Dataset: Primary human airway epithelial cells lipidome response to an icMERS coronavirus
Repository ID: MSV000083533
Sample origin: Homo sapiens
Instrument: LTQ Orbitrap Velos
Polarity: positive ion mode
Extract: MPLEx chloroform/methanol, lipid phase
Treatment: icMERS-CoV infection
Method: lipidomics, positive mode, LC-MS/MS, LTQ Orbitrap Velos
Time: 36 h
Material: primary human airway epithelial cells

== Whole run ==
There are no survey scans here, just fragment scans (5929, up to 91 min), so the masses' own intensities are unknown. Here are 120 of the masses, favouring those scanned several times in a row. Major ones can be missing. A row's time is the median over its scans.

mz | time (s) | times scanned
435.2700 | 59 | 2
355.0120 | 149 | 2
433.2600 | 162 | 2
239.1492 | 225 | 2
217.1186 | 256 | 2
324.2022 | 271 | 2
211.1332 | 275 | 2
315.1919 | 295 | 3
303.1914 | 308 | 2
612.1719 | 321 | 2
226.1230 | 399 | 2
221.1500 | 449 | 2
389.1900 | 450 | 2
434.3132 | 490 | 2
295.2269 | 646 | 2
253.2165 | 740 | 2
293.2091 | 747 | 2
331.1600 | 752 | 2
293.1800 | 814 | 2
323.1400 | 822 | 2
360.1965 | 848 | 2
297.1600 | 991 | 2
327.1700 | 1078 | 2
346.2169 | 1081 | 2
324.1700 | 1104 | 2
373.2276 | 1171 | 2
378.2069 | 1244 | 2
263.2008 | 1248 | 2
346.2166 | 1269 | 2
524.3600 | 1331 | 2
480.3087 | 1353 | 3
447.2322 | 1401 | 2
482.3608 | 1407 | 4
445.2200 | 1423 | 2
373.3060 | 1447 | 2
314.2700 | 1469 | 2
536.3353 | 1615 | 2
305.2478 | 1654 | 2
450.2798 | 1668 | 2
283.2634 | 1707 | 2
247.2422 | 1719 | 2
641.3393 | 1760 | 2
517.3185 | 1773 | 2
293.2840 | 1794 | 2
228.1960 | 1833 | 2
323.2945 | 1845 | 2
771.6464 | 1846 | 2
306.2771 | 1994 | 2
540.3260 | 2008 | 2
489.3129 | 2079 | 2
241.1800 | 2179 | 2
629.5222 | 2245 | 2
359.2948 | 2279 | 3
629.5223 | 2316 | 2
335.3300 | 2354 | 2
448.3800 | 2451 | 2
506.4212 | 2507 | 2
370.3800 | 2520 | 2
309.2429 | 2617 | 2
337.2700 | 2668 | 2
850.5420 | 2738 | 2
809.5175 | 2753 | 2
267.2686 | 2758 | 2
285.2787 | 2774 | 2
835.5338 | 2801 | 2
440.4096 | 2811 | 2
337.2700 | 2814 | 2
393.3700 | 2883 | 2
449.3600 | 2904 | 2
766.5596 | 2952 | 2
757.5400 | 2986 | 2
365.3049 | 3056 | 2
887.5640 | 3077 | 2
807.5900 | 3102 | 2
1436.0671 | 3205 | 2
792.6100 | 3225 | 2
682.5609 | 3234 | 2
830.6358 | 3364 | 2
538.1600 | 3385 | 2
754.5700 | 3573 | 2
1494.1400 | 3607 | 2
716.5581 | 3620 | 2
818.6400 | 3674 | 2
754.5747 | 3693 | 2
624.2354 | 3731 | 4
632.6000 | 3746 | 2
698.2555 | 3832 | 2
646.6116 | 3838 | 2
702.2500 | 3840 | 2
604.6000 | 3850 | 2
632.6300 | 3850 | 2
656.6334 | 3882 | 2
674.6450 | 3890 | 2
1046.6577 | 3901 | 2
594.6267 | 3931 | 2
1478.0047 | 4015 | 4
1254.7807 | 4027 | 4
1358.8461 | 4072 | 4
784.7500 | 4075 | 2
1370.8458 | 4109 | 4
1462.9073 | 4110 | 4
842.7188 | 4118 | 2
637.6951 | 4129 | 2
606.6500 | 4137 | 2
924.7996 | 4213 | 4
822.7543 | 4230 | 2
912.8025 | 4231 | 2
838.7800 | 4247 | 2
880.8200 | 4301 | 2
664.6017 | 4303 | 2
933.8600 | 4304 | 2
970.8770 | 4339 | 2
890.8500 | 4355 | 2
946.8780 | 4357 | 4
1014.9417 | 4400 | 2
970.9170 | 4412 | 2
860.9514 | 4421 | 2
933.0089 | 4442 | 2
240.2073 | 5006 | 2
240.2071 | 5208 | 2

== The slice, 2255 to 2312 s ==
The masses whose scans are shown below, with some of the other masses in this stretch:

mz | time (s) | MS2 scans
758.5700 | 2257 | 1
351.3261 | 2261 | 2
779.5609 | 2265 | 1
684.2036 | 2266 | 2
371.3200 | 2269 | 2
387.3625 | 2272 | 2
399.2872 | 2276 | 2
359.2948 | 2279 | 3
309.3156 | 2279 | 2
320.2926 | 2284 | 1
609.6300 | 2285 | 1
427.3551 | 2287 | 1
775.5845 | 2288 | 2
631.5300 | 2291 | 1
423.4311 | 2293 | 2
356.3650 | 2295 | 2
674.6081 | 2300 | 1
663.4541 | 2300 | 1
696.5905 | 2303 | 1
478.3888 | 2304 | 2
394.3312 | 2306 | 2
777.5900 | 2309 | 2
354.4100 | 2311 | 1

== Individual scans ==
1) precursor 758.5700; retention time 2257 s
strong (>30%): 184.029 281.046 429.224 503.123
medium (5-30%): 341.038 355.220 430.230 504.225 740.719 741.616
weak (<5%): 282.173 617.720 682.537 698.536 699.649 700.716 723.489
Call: Ion formula probably C42H81NO8P+.

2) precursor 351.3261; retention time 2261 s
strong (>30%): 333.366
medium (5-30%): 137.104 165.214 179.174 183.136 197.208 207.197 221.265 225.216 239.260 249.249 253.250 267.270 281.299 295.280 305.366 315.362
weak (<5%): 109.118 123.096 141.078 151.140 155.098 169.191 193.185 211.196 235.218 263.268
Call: Ion formula C23H43O2+; adduct and structure open. This scan alone may not settle the call. Some main peaks are unassigned, so the spectrum may be mixed.

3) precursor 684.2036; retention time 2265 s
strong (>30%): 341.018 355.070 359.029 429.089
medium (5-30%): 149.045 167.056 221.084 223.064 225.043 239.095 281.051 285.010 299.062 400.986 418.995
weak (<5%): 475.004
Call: Reads as siloxane background ion.

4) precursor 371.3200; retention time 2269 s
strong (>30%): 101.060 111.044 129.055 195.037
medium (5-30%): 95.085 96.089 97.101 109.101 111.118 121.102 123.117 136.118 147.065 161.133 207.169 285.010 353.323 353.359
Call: Low-mass fragments fit 161.133 C12H17+, 123.117 C9H15+, 121.102 C9H13+, 111.118 C8H15+, 109.101 C8H13+, 97.101 C7H13+, 95.085 C7H11+.

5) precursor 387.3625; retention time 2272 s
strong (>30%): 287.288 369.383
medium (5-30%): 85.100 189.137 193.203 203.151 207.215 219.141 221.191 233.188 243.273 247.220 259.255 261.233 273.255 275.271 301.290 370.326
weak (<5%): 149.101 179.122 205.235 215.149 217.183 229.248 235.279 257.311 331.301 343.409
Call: Ion formula C27H47O+; adduct and structure open. This scan alone may not settle the call. Some main peaks are unassigned, so the spectrum may be mixed.

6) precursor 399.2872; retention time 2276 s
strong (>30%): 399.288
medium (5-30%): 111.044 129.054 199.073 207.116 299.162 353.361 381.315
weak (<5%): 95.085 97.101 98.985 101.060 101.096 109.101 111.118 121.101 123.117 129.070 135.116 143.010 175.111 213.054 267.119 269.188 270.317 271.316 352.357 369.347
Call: Ion formula probably C24H40NaO3+.
Peaks:
  95.085 = C7H11+
  97.101 = C7H13+
  101.060 = C5H9O2+
  101.096 = C6H13O+
  109.101 = C8H13+
  111.044 = C6H7O2+
  111.118 = C8H15+
  121.101 = C9H13+
  123.117 = C9H15+
  129.054 = C6H9O3+
  129.070 = C10H9+
  135.116 = C10H15+
  143.010 = C7H4NaO2+
  175.111 = C12H15O+
  199.073 = C11H12NaO2+
  269.188 = C17H26NaO+ (loss of C7H14O2)
  299.162 = C17H24NaO3+ (loss of C7H16)
  399.288 = C24H40NaO3+ precursor

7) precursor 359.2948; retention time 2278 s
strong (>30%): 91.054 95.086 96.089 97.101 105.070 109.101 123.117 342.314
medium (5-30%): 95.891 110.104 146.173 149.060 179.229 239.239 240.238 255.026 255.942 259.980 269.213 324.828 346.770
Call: Ion formula probably C24H39O2+.
Peaks:
  91.054 = C7H7+
  95.086 = C7H11+
  97.101 = C7H13+
  105.070 = C8H9+
  109.101 = C8H13+
  123.117 = C9H15+
  149.060 = C9H9O2+
Ranked candidates for C24H38O2 [M+H]+:
  3,5-dimethyl-5-(12-phenyldodecyl)oxolan-2-one, CC1CC(C)(CCCCCCCCCCCCc2ccccc2)OC1=O: 0.13
  8,14-dimethyldocosa-4,6,10,12,16-pentaenoic acid, CCCCCC=CCC(C)C=CC=CCC(C)C=CC=CCCC(=O)O: 0.03
  other: 0.84

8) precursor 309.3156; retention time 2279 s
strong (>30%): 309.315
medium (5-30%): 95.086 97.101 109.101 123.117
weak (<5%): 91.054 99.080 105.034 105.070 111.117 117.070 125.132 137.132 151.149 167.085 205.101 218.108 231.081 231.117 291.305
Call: Ion formula C21H41O+; adduct and structure open.
Peaks:
  95.086 = C7H11+
  97.101 = C7H13+
  109.101 = C8H13+
  111.117 = C8H15+ (loss of C13H26O)
  123.117 = C9H15+ (loss of C12H26O)
  125.132 = C9H17+ (loss of C12H24O)
  137.132 = C10H17+ (loss of C11H24O)
  151.149 = C11H19+ (loss of C10H22O)
  291.305 = C21H39+ (loss of H2O)
  309.315 = C21H41O+ precursor

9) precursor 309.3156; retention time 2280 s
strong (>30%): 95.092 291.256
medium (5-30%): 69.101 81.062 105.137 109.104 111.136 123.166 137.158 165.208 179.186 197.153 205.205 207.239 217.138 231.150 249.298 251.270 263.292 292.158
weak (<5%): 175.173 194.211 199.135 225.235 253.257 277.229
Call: Ion formula C21H41O+; adduct and structure open. This scan alone may not settle the call. Some main peaks are unassigned, so the spectrum may be mixed.

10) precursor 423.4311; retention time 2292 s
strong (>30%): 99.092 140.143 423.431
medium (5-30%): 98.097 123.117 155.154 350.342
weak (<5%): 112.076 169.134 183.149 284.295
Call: [M+H]+ of C27H54N2O; a weak lead is N-(2,2,6,6-tetramethylpiperidin-4-yl)octadecanamide, CCCCCCCCCCCCCCCCCC(=O)NC1CC(C)(C)NC(C)(C)C1 or something close to it.
Peaks:
  98.097 = C6H12N+
  99.092 = C5H11N2+
  123.117 = C9H15+
  140.143 = C9H18N+
  155.154 = C9H19N2+
  169.134 = C9H17N2O+
  350.342 = C23H44NO+ (loss of C4H11N)
  423.431 = C27H55N2O+ precursor

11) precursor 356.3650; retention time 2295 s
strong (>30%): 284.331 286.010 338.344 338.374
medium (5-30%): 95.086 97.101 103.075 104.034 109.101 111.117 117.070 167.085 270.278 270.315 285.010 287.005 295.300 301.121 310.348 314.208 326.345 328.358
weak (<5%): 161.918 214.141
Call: Low-mass fragments fit 117.070 C9H9+, 111.117 C8H15+, 109.101 C8H13+, 104.034 C3H6NO3+, 97.101 C7H13+, 95.086 C7H11+.

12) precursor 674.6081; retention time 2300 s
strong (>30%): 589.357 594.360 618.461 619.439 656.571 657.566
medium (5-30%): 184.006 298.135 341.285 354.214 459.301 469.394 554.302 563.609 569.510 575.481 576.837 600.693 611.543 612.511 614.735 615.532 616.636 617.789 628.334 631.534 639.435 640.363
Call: Ion formula probably C43H80NO4+. Some main peaks are unassigned, so the spectrum may be mixed.

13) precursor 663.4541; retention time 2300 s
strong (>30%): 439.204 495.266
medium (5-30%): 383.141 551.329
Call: Likely Tris(2,4-di-tert-butylphenyl)phosphate, CC(C)(C)c1ccc(OP(=O)(Oc2ccc(C(C)(C)C)cc2C(C)(C)C)Oc2ccc(C(C)(C)C)cc2C(C)(C)C)c(C(C)(C)C)c1 or a close isomer (C42H63O4P, [M+H]+).
Peaks:
  383.141 = C22H24O4P+
  439.204 = C26H32O4P+
  495.266 = C30H40O4P+ (loss of C12H24)
  551.329 = C34H48O4P+ (loss of C8H16)
Ranked candidates for C42H63O4P [M+H]+:
  Tris(2,4-di-tert-butylphenyl)phosphate, CC(C)(C)c1ccc(OP(=O)(Oc2ccc(C(C)(C)C)cc2C(C)(C)C)Oc2ccc(C(C)(C)C)cc2C(C)(C)C)c(C(C)(C)C)c1: 0.43
  tris(3,5-ditert-butylphenyl) phosphate, CC(C)(C)c1cc(OP(=O)(Oc2cc(C(C)(C)C)cc(C(C)(C)C)c2)Oc2cc(C(C)(C)C)cc(C(C)(C)C)c2)cc(C(C)(C)C)c1: 0.03
  other: 0.54

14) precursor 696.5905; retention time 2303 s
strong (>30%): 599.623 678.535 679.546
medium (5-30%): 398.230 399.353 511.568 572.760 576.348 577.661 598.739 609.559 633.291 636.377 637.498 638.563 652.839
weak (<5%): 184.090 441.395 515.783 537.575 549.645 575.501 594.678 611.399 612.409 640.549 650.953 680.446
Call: Reads as inorganic or metal-containing ion.

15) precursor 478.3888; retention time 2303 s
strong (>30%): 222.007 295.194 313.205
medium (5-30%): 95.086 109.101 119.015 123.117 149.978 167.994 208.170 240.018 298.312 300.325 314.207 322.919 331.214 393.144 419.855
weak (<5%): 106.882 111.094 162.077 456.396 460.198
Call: Ion formula probably C29H52NO4+.

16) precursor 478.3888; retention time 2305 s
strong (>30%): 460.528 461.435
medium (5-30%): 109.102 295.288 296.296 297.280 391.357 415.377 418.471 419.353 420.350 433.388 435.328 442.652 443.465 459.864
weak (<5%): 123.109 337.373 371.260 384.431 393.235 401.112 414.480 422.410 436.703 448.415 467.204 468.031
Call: Ion formula probably C29H52NO4+. Some main peaks are unassigned, so the spectrum may be mixed.

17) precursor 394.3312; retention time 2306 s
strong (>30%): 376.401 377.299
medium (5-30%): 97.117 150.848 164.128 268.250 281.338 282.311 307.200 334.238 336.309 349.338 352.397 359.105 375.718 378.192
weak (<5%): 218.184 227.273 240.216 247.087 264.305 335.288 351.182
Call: Ion formula probably C24H44NO3+. Some main peaks are unassigned, so the spectrum may be mixed.

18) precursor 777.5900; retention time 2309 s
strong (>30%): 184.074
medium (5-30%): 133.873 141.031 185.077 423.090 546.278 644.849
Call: Probably SM 40:6;O2, C45H81N2O6P, as [M+H]+.
Peaks:
  141.031 = C3H10O4P+
  184.074 = C5H15NO4P+

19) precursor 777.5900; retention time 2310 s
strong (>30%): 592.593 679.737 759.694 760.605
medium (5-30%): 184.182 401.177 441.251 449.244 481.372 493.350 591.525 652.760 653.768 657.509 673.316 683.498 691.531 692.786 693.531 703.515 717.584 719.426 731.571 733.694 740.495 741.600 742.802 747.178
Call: Ion formula probably C45H82N2O6P+. This scan alone may not settle the call. Some main peaks are unassigned, so the spectrum may be mixed.

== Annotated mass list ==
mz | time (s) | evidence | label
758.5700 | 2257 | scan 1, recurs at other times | tentatively C42H81NO8P+ (perhaps background, or a peak's tail)
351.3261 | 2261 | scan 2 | probably C23H43O2+ (the spectrum may be mixed)
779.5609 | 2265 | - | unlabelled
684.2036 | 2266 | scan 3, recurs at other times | probably a siloxane background ion (perhaps background, or a peak's tail)
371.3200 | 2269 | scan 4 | unlabelled
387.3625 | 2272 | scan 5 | probably C27H47O+ (the spectrum may be mixed)
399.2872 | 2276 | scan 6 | tentatively C24H40NaO3+
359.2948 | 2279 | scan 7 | tentatively C24H39O2+
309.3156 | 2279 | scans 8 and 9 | C21H41O+
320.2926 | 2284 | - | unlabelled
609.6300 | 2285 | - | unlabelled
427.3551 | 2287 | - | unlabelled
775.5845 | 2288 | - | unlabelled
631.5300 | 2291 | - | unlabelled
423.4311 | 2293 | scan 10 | tentatively N-(2,2,6,6-tetramethylpiperidin-4-yl)octadecanamide or an isomer, C27H54N2O [M+H]+, usually a lab contaminant
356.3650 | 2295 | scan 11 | unlabelled
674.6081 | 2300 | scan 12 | tentatively C43H80NO4+ (the spectrum may be mixed)
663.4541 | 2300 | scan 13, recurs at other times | likely Tris(2,4-di-tert-butylphenyl)phosphate or an isomer, C42H63O4P [M+H]+, usually a lab contaminant (perhaps background, or a peak's tail)
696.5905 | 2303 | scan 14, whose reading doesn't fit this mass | unlabelled
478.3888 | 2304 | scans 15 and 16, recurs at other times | tentatively C29H52NO4+ (perhaps background, or a peak's tail)
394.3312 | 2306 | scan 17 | tentatively C24H44NO3+ (the spectrum may be mixed)
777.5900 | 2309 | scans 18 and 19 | likely SM 40:6;O2, C45H81N2O6P [M+H]+
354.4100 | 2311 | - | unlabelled